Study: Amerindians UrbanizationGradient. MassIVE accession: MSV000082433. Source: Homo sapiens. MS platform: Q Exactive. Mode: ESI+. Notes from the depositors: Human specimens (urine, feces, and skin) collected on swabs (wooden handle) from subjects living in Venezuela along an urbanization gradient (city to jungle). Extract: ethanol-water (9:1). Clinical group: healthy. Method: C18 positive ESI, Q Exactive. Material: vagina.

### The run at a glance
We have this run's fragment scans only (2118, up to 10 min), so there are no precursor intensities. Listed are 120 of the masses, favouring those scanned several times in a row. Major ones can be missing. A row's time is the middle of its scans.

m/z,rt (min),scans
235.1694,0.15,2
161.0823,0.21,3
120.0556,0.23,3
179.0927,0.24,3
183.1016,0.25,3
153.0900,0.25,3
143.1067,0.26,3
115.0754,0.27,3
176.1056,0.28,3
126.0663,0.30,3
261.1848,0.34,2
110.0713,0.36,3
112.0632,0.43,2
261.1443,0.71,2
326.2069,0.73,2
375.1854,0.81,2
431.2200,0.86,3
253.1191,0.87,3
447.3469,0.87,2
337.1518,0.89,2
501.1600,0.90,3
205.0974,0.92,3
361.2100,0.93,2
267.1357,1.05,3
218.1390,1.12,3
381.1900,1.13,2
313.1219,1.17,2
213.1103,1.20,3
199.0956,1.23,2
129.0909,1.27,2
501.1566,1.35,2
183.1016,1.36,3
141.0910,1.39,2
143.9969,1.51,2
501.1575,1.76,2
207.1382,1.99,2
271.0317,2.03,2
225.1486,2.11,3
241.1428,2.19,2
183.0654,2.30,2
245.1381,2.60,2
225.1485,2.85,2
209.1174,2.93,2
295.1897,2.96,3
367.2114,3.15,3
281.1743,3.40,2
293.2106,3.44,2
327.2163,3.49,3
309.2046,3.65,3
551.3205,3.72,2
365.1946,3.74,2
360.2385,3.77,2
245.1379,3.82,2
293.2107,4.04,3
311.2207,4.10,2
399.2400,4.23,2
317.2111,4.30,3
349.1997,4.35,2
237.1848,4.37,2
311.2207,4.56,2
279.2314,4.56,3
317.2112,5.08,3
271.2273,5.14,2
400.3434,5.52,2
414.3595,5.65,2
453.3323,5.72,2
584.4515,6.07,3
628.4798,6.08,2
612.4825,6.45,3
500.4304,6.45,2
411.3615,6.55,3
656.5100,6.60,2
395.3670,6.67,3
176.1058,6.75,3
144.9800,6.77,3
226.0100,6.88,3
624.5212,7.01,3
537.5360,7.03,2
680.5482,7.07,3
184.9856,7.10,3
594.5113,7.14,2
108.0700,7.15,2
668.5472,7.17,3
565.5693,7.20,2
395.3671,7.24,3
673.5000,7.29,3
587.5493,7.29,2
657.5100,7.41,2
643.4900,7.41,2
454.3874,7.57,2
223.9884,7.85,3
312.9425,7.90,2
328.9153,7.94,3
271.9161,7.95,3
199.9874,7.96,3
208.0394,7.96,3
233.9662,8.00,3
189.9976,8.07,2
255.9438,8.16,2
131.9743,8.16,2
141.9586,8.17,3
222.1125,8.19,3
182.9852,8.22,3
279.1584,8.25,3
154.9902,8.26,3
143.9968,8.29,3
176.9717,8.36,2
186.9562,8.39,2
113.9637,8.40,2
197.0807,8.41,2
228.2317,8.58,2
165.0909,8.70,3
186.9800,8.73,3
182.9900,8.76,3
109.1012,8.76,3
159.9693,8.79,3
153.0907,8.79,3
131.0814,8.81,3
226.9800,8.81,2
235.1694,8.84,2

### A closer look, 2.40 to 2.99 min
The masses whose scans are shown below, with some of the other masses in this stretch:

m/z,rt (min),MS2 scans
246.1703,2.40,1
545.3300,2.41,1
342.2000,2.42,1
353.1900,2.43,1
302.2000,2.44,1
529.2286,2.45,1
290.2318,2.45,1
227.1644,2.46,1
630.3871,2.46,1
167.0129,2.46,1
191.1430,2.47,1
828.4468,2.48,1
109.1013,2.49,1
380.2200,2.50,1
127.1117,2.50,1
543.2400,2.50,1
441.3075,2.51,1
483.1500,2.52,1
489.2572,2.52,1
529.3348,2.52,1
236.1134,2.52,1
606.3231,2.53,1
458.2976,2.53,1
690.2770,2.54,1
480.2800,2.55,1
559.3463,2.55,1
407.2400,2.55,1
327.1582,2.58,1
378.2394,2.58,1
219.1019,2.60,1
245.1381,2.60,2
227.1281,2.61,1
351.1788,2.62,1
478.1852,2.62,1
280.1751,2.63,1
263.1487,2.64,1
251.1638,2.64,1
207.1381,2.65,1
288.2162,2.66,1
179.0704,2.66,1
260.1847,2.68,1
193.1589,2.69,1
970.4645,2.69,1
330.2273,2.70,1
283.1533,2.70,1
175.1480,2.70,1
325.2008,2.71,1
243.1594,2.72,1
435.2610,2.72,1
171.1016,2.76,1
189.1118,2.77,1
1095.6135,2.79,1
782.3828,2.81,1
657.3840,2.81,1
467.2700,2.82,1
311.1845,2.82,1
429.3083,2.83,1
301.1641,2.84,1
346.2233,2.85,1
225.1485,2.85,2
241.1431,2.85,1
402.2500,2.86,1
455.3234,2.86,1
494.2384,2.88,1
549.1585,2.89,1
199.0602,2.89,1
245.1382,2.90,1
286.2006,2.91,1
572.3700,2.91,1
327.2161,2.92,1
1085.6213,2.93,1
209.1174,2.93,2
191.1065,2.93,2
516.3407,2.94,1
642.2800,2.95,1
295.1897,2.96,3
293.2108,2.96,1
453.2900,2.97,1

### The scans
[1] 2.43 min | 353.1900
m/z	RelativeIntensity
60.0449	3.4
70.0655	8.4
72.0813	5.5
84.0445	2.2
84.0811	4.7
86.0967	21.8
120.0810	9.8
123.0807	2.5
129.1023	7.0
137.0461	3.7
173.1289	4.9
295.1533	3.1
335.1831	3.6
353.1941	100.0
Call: By mass alone: 120.0810 C8H10N+, 86.0967 C5H12N+, 84.0811 C5H10N+, 84.0445 C4H6NO+, 72.0813 C4H10N+, 70.0655 C4H8N+, 60.0449 C2H6NO+. Tentative formulas, best first: C14H29N2O8+ 0.26; C18H29N2O3S+ 0.13.

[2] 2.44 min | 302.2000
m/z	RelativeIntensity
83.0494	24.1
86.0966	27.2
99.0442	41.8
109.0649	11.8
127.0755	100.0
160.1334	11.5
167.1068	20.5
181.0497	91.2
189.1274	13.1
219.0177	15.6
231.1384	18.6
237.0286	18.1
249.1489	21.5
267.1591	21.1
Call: By mass alone: 86.0966 C5H12N+.

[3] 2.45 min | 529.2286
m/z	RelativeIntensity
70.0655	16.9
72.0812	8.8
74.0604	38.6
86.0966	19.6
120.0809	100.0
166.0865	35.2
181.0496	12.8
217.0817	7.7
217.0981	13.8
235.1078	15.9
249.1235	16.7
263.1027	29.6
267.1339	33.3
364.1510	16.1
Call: C26H33N4O8+; most likely C26H32N4O8 as [M+H]+. No structure assigned. This scan alone may not settle the call. Confidence 0.89.
Peak formulas, by exact mass:
- 364.1510 C17H22N3O6+
- 267.1339 C13H19N2O4+
- 263.1027 C13H15N2O4+
- 249.1235 C13H17N2O3+
- 235.1078 C12H15N2O3+
- 217.0981 C12H13N2O2+
- 217.0817 C8H13N2O5+
- 181.0496 C9H9O4+
- 166.0865 C9H12NO2+
- 120.0809 C8H10N+
- 86.0966 C5H12N+
- 74.0604 C3H8NO+
- 72.0812 C4H10N+
- 70.0655 C4H8N+
Ranked candidates for C26H32N4O8 [M+H]+:
- NC(Cc1ccccc1)C(=O)NC(CCC(=O)O)C(=O)NC(CO)C(=O)NC(Cc1ccccc1)C(=O)O (in silico) (17%)
- none of these (83%)

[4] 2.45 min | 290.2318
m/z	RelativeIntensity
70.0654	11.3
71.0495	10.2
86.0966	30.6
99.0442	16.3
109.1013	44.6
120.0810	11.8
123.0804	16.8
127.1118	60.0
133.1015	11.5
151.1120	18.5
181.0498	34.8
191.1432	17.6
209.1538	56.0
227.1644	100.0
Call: Composition C15H32NO4+; not identified further. Confidence 0.96.
Peak formulas, by exact mass:
- 227.1644 C13H23O3+
- 209.1538 C13H21O2+
- 191.1432 C13H19O+
- 151.1120 C10H15O+
- 127.1118 C8H15O+
- 123.0804 C8H11O+
- 109.1013 C8H13+
- 99.0442 C5H7O2+
- 71.0495 C4H7O+

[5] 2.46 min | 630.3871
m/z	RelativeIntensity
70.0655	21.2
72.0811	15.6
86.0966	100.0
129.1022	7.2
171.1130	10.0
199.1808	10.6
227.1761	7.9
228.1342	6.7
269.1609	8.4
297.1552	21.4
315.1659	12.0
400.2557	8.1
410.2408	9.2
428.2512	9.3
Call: By mass alone: 86.0966 C5H12N+, 72.0811 C4H10N+, 70.0655 C4H8N+.

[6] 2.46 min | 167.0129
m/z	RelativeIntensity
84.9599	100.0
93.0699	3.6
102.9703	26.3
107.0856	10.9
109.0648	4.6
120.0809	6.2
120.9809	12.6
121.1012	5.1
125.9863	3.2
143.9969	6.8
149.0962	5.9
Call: Reads as inorganic or metal-containing ion. Confidence 0.80.

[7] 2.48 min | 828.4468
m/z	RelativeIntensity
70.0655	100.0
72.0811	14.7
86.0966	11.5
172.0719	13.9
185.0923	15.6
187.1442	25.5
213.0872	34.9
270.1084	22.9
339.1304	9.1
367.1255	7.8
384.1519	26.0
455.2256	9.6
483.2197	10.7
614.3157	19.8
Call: By mass alone: 86.0966 C5H12N+, 72.0811 C4H10N+, 70.0655 C4H8N+.

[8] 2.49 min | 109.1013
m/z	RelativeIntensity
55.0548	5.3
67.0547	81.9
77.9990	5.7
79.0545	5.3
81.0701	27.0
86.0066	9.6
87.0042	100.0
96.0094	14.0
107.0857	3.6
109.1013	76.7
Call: Composition C8H13+; not identified further.

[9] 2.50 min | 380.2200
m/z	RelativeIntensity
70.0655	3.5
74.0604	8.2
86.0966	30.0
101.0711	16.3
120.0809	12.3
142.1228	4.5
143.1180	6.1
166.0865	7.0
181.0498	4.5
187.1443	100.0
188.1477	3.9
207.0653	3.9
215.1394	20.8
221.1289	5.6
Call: C19H30N3O5+; most likely C19H29N3O5 as [M+H]+. No structure assigned. Confidence 0.99. Class: Polypeptides.
Peak formulas, by exact mass:
- 221.1289 C12H17N2O2+
- 215.1394 C10H19N2O3+
- 187.1443 C9H19N2O2+
- 181.0498 C9H9O4+
- 166.0865 C9H12NO2+
- 143.1180 C7H15N2O+
- 142.1228 C8H16NO+
- 120.0809 C8H10N+
- 101.0711 C4H9N2O+
- 86.0966 C5H12N+
- 74.0604 C3H8NO+
Ranked candidates for C19H29N3O5 [M+H]+:
- Thr-Ile-Phe, CCC(C)C(NC(=O)C(N)C(C)O)C(=O)NC(Cc1ccccc1)C(=O)O (44%)
- Thr-Leu-Phe, CC(C)CC(NC(=O)C(N)C(C)O)C(=O)NC(Cc1ccccc1)C(=O)O (7%)
- none of these (49%)

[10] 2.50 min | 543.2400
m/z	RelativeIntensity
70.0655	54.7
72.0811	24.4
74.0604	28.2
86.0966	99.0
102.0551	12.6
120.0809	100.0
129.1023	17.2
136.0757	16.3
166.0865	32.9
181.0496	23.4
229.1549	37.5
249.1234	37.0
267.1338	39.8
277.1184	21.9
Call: Tentative formulas, best first: C21H39N2O14+ 0.54. Top candidate: [M+H]+ of C21H38N2O14. If C21H39N2O14+: assigned ions: 277.1184 C14H17N2O4+, 267.1338 C13H19N2O4+, 249.1234 C13H17N2O3+, 229.1549 C11H21N2O3+, 181.0496 C9H9O4+, 166.0865 C9H12NO2+, 136.0757 C8H10NO+, 129.1023 C6H13N2O+, 120.0809 C8H10N+, 102.0551 C4H8NO2+, 86.0966 C5H12N+, 74.0604 C3H8NO+, 72.0811 C4H10N+, 70.0655 C4H8N+.

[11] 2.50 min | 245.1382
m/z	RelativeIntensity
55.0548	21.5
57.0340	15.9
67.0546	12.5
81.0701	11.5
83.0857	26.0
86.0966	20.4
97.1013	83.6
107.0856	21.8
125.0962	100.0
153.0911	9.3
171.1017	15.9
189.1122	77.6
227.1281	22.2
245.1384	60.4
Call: Mass differences fit H2O to 227.1281, C6H10O5 to 83.0857. By mass alone: 107.0856 C8H11+, 97.1013 C7H13+, 86.0966 C5H12N+, 83.0857 C6H11+, 81.0701 C6H9+, 67.0546 C5H7+, 57.0340 C3H5O+, 55.0548 C4H7+.

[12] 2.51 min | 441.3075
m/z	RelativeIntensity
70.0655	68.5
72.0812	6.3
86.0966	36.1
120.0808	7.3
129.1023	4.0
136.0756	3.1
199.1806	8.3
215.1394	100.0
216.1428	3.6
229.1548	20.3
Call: C22H41N4O5+; most likely C22H40N4O5 as [M+H]+. No structure assigned. Confidence 1.00. Class: Polypeptides.
Peak formulas, by exact mass:
- 229.1548 C11H21N2O3+
- 215.1394 C10H19N2O3+
- 199.1806 C11H23N2O+
- 120.0808 C8H10N+
- 86.0966 C5H12N+
- 72.0812 C4H10N+
- 70.0655 C4H8N+
Ranked candidates for C22H40N4O5 [M+H]+:
- CCC(C)C(NC(=O)C(N)CC(C)C)C(=O)N1CCCC1C(=O)NC(C(=O)O)C(C)C (in silico) (4%)
- CC(C)CC(N)C(=O)NC(CC(C)C)C(=O)N1CCCC1C(=O)NC(C(=O)O)C(C)C (in silico) (3%)
- CCC(C)C(N)C(=O)NC(C(=O)N1CCCC1C(=O)NC(C(=O)O)C(C)C)C(C)CC (in silico) (3%)
- none of these (90%)

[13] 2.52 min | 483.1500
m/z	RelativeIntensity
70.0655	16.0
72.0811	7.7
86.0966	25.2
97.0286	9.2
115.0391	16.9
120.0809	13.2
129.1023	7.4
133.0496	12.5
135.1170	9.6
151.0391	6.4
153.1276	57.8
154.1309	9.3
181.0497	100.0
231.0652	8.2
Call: By mass alone: 135.1170 C10H15+, 120.0809 C8H10N+, 115.0391 C5H7O3+, 86.0966 C5H12N+, 72.0811 C4H10N+, 70.0655 C4H8N+.

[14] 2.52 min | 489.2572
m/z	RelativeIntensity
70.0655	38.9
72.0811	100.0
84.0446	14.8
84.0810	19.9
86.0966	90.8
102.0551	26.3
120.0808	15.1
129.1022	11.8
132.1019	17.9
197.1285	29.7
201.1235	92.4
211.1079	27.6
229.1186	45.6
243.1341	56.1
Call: C21H37N4O9+; most likely C21H36N4O9 as [M+H]+. No structure assigned. Confidence 0.98.
Peak formulas, by exact mass:
- 243.1341 C11H19N2O4+
- 229.1186 C10H17N2O4+
- 211.1079 C10H15N2O3+
- 201.1235 C9H17N2O3+
- 197.1285 C10H17N2O2+
- 132.1019 C6H14NO2+
- 129.1022 C6H13N2O+
- 120.0808 C8H10N+
- 102.0551 C4H8NO2+
- 86.0966 C5H12N+
- 84.0810 C5H10N+
- 84.0446 C4H6NO+
- 72.0811 C4H10N+
- 70.0655 C4H8N+
Ranked candidates for C21H36N4O9 [M+H]+:
- CC(C)CC(NC(=O)C(CCC(=O)O)NC(=O)C(CCC(=O)O)NC(=O)C(N)C(C)C)C(=O)O (in silico) (9%)
- CCC(C)C(NC(=O)C(CCC(=O)O)NC(=O)C(CCC(=O)O)NC(=O)C(N)C(C)C)C(=O)O (in silico) (3%)
- none of these (88%)

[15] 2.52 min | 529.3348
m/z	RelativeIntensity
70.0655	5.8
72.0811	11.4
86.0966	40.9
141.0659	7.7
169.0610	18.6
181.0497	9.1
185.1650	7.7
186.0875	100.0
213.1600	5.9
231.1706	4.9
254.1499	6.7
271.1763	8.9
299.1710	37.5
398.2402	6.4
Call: Best ion formula, uncertain: C24H45N6O7+. Confidence 0.53.
Peak formulas, by exact mass:
- 398.2402 C18H32N5O5+
- 299.1710 C13H23N4O4+
- 271.1763 C12H23N4O3+
- 254.1499 C12H20N3O3+
- 231.1706 C11H23N2O3+
- 213.1600 C11H21N2O2+
- 186.0875 C7H12N3O3+
- 185.1650 C10H21N2O+
- 181.0497 C9H9O4+
- 169.0610 C7H9N2O3+
- 141.0659 C6H9N2O2+
- 86.0966 C5H12N+
- 72.0811 C4H10N+
- 70.0655 C4H8N+

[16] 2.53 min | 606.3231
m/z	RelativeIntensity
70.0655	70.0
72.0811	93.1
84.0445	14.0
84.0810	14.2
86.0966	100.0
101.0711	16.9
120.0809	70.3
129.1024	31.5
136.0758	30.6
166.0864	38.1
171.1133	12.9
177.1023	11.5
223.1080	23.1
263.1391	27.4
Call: By mass alone: 120.0809 C8H10N+, 101.0711 C4H9N2O+, 86.0966 C5H12N+, 84.0810 C5H10N+, 84.0445 C4H6NO+, 72.0811 C4H10N+, 70.0655 C4H8N+.

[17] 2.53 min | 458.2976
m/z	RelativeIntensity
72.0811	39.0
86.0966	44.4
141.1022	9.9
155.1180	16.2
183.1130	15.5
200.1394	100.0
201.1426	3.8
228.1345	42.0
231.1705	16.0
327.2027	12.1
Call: C21H40N5O6+; most likely C21H39N5O6 as [M+H]+. No structure assigned. Confidence 0.96.
Peak formulas, by exact mass:
- 327.2027 C15H27N4O4+
- 231.1705 C11H23N2O3+
- 228.1345 C10H18N3O3+
- 200.1394 C9H18N3O2+
- 183.1130 C9H15N2O2+
- 155.1180 C8H15N2O+
- 141.1022 C7H13N2O+
- 86.0966 C5H12N+
- 72.0811 C4H10N+

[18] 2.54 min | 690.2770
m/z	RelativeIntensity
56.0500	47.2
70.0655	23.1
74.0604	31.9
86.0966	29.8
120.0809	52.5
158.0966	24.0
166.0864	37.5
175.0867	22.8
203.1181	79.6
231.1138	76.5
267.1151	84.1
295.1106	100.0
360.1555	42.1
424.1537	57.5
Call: By mass alone: 158.0966 C11H12N+, 120.0809 C8H10N+, 86.0966 C5H12N+, 74.0604 C3H8NO+, 70.0655 C4H8N+, 56.0500 C3H6N+.

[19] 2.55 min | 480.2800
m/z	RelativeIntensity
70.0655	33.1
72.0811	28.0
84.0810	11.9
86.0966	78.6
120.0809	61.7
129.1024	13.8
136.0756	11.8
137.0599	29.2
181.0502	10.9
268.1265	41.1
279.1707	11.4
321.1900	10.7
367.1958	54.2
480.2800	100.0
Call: Elutes with scan 17, and together they fit one molecule, C21H39N5O6, as [M+H]+ there and [M+Na]+ here. The ion is then C21H39N5NaO6+.
Peak formulas, by exact mass:
- 480.2800 C21H39N5NaO6+ (precursor)
- 367.1958 C15H28N4NaO5+
- 321.1900 C14H26N4NaO3+
- 137.0599 C8H9O2+
- 136.0756 C8H10NO+
- 129.1024 C6H13N2O+
- 120.0809 C8H10N+
- 86.0966 C5H12N+
- 84.0810 C5H10N+
- 72.0811 C4H10N+
- 70.0655 C4H8N+

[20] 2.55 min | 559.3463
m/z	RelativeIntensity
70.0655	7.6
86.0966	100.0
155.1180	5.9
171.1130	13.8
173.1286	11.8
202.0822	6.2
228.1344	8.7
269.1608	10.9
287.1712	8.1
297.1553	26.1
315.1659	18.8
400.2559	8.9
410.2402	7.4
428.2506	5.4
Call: C25H47N6O8+; most likely C25H46N6O8 as [M+H]+. No structure assigned. Confidence 0.99. Class: Carboxylic acids and derivatives.
Peak formulas, by exact mass:
- 428.2506 C19H34N5O6+
- 410.2402 C19H32N5O5+
- 400.2559 C18H34N5O5+
- 315.1659 C13H23N4O5+
- 287.1712 C12H23N4O4+
- 228.1344 C10H18N3O3+
- 202.0822 C7H12N3O4+
- 173.1286 C8H17N2O2+
- 171.1130 C8H15N2O2+
- 155.1180 C8H15N2O+
- 86.0966 C5H12N+
- 70.0655 C4H8N+

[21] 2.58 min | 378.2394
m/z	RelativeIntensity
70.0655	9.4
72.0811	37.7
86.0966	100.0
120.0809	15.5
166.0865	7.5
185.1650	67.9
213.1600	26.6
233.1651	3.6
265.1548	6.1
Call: C20H32N3O4+; most likely C20H31N3O4 as [M+H]+. No structure assigned. Confidence 1.00. Class: Polypeptides.
Peak formulas, by exact mass:
- 265.1548 C14H21N2O3+
- 213.1600 C11H21N2O2+
- 185.1650 C10H21N2O+
- 166.0865 C9H12NO2+
- 120.0809 C8H10N+
- 86.0966 C5H12N+
- 72.0811 C4H10N+
- 70.0655 C4H8N+
Ranked candidates for C20H31N3O4 [M+H]+:
- Ile-Val-Phe, CCC(C)C(N)C(=O)NC(C(=O)NC(Cc1ccccc1)C(=O)O)C(C)C (44%)
- Leu-Val-Phe, CC(C)CC(N)C(=O)NC(C(=O)NC(Cc1ccccc1)C(=O)O)C(C)C (4%)
- Val-Ile-Phe, CCC(C)C(NC(=O)C(N)C(C)C)C(=O)NC(Cc1ccccc1)C(=O)O (3%)
- none of these (49%)

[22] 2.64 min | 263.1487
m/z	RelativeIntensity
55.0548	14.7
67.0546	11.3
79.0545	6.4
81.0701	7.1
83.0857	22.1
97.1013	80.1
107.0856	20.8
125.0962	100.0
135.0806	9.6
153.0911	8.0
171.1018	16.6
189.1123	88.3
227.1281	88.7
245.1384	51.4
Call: Probably MG 9:1;O2, C12H22O6, as [M+H]+. Confidence 0.78.
Peak formulas, by exact mass:
- 245.1384 C12H21O5+ (H2O lost)
- 227.1281 C12H19O4+ (2 H2O lost)
- 189.1123 C9H17O4+ (C3H6O2 lost)
- 171.1018 C9H15O3+ (C3H8O3 lost)
- 153.0911 C9H13O2+
- 135.0806 C9H11O+
- 125.0962 C8H13O+
- 107.0856 C8H11+
- 97.1013 C7H13+
- 83.0857 C6H11+
- 81.0701 C6H9+
- 79.0545 C6H7+
- 67.0546 C5H7+
- 55.0548 C4H7+

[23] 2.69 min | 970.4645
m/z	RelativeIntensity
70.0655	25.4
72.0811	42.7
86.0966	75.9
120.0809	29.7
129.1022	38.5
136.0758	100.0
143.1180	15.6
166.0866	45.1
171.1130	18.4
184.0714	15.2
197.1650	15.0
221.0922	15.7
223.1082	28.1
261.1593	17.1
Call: By mass alone: 120.0809 C8H10N+, 86.0966 C5H12N+, 72.0811 C4H10N+, 70.0655 C4H8N+.

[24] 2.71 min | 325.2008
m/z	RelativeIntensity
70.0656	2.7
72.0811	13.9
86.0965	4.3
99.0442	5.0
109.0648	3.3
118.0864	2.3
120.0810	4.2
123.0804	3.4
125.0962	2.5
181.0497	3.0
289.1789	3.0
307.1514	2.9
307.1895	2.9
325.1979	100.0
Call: Mass differences fit H2O to 307.1895, 2 H2O to 289.1789. By mass alone: 120.0810 C8H10N+, 118.0864 C5H12NO2+, 86.0965 C5H12N+, 72.0811 C4H10N+, 70.0656 C4H8N+.

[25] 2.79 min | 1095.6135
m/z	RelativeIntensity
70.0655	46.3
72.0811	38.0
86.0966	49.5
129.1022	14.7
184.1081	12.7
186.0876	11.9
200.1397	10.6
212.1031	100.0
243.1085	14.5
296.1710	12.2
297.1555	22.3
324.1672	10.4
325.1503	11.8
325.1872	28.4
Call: Best ion formula, uncertain: C48H83N14O15+. Confidence 0.69.
Peak formulas, by exact mass:
- 212.1031 C9H14N3O3+
- 200.1397 C9H18N3O2+
- 186.0876 C7H12N3O3+
- 184.1081 C8H14N3O2+
- 129.1022 C6H13N2O+
- 86.0966 C5H12N+
- 72.0811 C4H10N+
- 70.0655 C4H8N+

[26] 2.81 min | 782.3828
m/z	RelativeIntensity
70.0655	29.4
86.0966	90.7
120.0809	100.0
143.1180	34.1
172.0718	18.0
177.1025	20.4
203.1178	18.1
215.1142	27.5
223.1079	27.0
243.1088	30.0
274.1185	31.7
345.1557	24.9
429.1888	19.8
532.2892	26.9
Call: By mass alone: 120.0809 C8H10N+, 86.0966 C5H12N+, 70.0655 C4H8N+.

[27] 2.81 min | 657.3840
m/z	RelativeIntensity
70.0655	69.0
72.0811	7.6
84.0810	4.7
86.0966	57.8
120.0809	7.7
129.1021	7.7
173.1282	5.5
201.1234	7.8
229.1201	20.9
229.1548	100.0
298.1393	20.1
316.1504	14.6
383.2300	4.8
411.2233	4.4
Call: By mass alone: 120.0809 C8H10N+, 86.0966 C5H12N+, 72.0811 C4H10N+, 70.0655 C4H8N+.

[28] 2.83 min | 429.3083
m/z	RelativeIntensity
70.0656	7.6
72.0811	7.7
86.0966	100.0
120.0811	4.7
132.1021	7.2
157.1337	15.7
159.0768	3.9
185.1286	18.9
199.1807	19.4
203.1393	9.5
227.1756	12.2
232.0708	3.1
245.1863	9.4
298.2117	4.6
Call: C21H41N4O5+; most likely C21H40N4O5 as [M+H]+. No structure assigned. Confidence 0.98. Class: Polypeptides.
Peak formulas, by exact mass:
- 298.2117 C15H28N3O3+
- 245.1863 C12H25N2O3+
- 227.1756 C12H23N2O2+
- 203.1393 C9H19N2O3+
- 199.1807 C11H23N2O+
- 185.1286 C9H17N2O2+
- 157.1337 C8H17N2O+
- 132.1021 C6H14NO2+
- 120.0811 C8H10N+
- 86.0966 C5H12N+
- 72.0811 C4H10N+
- 70.0656 C4H8N+

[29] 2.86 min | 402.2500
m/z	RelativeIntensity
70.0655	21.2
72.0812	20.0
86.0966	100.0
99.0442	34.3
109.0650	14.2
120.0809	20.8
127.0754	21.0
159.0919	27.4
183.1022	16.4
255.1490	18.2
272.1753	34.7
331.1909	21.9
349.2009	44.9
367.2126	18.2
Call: Best ion formula, uncertain: C20H36NO7+. This scan alone may not settle the call. Confidence 0.90.
Peak formulas, by exact mass:
- 367.2126 C20H31O6+ (H2O + NH3 lost)
- 349.2009 C20H29O5+ (2 H2O + NH3 lost)
- 331.1909 C20H27O4+
- 183.1022 C10H15O3+
- 127.0754 C7H11O2+
- 109.0650 C7H9O+
- 99.0442 C5H7O2+

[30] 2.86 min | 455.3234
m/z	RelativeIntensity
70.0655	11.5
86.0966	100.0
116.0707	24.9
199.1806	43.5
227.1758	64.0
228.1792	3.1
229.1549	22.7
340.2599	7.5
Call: C23H43N4O5+; most likely C23H42N4O5 as [M+H]+. No structure assigned. Confidence 1.00. Class: Polypeptides.
Peak formulas, by exact mass:
- 340.2599 C18H34N3O3+
- 229.1549 C11H21N2O3+
- 227.1758 C12H23N2O2+
- 199.1806 C11H23N2O+
- 116.0707 C5H10NO2+
- 86.0966 C5H12N+
- 70.0655 C4H8N+

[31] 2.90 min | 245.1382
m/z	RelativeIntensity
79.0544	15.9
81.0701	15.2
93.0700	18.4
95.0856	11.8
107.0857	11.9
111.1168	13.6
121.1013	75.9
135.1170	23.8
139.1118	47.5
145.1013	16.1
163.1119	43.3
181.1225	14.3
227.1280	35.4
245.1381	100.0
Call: Mass differences fit H2O to 227.1280, CH2O2 + H2O to 181.1225. By mass alone: 135.1170 C10H15+, 111.1168 C8H15+, 107.0857 C8H11+, 95.0856 C7H11+, 93.0700 C7H9+, 81.0701 C6H9+, 79.0544 C6H7+.

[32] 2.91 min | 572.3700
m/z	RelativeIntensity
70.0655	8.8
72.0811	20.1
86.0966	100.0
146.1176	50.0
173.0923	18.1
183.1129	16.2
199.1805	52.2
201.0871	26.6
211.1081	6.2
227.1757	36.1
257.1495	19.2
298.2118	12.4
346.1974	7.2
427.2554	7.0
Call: By mass alone: 173.0923 C7H13N2O3+, 86.0966 C5H12N+, 72.0811 C4H10N+, 70.0655 C4H8N+. Tentative formulas, best first: C32H50N3O6+ 0.16.

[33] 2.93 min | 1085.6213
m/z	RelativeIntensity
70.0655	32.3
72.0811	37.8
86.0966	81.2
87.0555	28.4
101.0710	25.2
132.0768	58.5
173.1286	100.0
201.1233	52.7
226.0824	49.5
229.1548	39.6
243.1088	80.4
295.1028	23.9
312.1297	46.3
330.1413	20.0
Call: By mass alone: 101.0710 C4H9N2O+, 87.0555 C3H7N2O+, 86.0966 C5H12N+, 72.0811 C4H10N+, 70.0655 C4H8N+.

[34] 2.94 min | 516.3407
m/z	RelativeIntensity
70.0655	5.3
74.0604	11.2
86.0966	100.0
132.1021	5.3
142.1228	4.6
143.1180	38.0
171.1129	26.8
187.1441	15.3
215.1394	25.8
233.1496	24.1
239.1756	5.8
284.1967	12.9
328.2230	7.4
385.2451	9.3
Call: C24H46N5O7+; most likely C24H45N5O7 as [M+H]+. No structure assigned. Confidence 1.00.
Peak formulas, by exact mass:
- 385.2451 C18H33N4O5+
- 328.2230 C16H30N3O4+
- 284.1967 C14H26N3O3+
- 239.1756 C13H23N2O2+
- 233.1496 C10H21N2O4+
- 215.1394 C10H19N2O3+
- 187.1441 C9H19N2O2+
- 171.1129 C8H15N2O2+
- 143.1180 C7H15N2O+
- 142.1228 C8H16NO+
- 132.1021 C6H14NO2+
- 86.0966 C5H12N+
- 74.0604 C3H8NO+
- 70.0655 C4H8N+

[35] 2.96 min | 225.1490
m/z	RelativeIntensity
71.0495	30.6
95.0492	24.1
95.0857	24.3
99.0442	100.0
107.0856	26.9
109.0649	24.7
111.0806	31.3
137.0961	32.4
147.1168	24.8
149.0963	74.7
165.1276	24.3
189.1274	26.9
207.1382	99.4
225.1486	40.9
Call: C13H21O3+; most likely C13H20O3 as [M+H]+. No structure assigned. Confidence 0.90.
Peak formulas, by exact mass:
- 225.1486 C13H21O3+ (precursor)
- 207.1382 C13H19O2+ (H2O lost)
- 189.1274 C13H17O+ (2 H2O lost)
- 165.1276 C11H17O+ (C2H4O2 lost)
- 149.0963 C10H13O+ (C3H8O2 lost)
- 147.1168 C11H15+ (C2H6O3 lost)
- 137.0961 C9H13O+ (C4H8O2 lost)
- 111.0806 C7H11O+
- 109.0649 C7H9O+
- 107.0856 C8H11+
- 99.0442 C5H7O2+
- 95.0857 C7H11+
- 95.0492 C6H7O+
- 71.0495 C4H7O+

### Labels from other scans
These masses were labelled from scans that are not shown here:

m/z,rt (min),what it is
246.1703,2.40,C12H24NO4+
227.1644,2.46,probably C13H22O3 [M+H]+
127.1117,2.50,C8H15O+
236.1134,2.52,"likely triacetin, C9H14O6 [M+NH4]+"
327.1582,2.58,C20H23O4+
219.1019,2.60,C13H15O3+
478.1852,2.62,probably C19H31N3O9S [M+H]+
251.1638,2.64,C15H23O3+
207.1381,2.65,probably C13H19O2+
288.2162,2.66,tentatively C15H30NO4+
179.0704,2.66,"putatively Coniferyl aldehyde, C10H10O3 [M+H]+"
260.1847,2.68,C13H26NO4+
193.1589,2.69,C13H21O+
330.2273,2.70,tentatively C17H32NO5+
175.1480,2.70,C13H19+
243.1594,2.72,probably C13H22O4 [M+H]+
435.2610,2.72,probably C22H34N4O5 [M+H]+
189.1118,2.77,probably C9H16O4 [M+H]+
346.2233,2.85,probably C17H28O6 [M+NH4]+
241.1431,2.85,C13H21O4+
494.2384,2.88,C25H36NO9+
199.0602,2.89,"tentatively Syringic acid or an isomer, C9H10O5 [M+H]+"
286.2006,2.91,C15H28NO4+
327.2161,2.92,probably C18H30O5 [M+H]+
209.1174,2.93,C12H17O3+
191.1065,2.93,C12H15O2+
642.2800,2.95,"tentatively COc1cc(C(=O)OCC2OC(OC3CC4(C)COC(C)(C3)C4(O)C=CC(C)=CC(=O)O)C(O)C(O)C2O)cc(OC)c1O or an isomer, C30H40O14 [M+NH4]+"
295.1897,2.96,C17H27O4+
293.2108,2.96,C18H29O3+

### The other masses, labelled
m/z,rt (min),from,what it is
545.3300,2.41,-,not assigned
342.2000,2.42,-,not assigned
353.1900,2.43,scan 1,not assigned
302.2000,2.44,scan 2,not assigned
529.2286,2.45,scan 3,probably C26H32N4O8 [M+H]+
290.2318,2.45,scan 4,C15H32NO4+
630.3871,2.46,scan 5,not assigned
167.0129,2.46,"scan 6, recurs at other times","probably an inorganic or metal-containing ion (perhaps background, or a peak's tail)"
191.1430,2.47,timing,probably [M+H-2H2O]+ of the molecule that gives 227.1644 (C13H22O3)
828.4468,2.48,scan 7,not assigned
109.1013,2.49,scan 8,probably C8H13+
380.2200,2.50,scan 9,probably C19H29N3O5 [M+H]+
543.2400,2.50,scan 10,not assigned
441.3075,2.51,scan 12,probably C22H40N4O5 [M+H]+
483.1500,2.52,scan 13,not assigned
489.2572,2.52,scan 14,probably C21H36N4O9 [M+H]+
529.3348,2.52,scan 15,tentatively C24H45N6O7+
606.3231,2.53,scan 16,not assigned
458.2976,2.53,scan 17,probably C21H39N5O6 [M+H]+
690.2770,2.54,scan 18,not assigned
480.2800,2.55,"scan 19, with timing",probably [M+Na]+ of the molecule that gives 458.2976 (C21H39N5O6)
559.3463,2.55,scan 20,probably C25H46N6O8 [M+H]+
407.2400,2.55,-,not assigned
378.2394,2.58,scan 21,probably C20H31N3O4 [M+H]+
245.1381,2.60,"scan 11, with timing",probably [M+H-H2O]+ of the molecule that gives 263.1487 (likely MG 9:1;O2)
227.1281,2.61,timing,probably [M+H-2H2O]+ of the molecule that gives 263.1487 (likely MG 9:1;O2)
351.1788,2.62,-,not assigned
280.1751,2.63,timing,probably [M+NH4]+ of the molecule that gives 263.1487 (likely MG 9:1;O2)
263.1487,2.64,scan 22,"likely MG 9:1;O2, C12H22O6 [M+H]+"
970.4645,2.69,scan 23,not assigned
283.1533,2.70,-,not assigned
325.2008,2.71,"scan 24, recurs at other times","not assigned (perhaps background, or a peak's tail)"
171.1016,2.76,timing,probably [M+H-H2O]+ of the molecule that gives 189.1118 (C9H16O4)
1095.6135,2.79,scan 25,tentatively C48H83N14O15+
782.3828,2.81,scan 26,not assigned
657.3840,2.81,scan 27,not assigned
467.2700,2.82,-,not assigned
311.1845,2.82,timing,probably [M+H-H2O]+ of the molecule that gives 346.2233 (C17H28O6)
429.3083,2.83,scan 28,probably C21H40N4O5 [M+H]+
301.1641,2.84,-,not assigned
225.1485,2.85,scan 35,probably C13H20O3 [M+H]+
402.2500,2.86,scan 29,tentatively C20H36NO7+
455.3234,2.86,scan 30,probably C23H42N4O5 [M+H]+
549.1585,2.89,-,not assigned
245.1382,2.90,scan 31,not assigned
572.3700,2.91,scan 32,not assigned
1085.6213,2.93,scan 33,not assigned
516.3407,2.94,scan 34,probably C24H45N5O7 [M+H]+
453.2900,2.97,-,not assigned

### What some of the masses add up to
- At 2.46 min, 2 masses probably come from one molecule, C13H22O3: 227.1644 [M+H]+ and 191.1430 [M+H-2H2O]+.
- At 2.53 min, 2 masses probably come from one molecule, C21H39N5O6: 458.2976 [M+H]+ and 480.2800 [M+Na]+.
- At 2.64 min, 4 masses probably come from one molecule, likely MG 9:1;O2 (C12H22O6): 263.1487 [M+H]+, 280.1751 [M+NH4]+, 245.1381 [M+H-H2O]+ and 227.1281 [M+H-2H2O]+.
- At 2.77 min, 2 masses probably come from one molecule, C9H16O4: 189.1118 [M+H]+ and 171.1016 [M+H-H2O]+.
- At 2.85 min, 2 masses probably come from one molecule, C17H28O6: 346.2233 [M+NH4]+ and 311.1845 [M+H-H2O]+.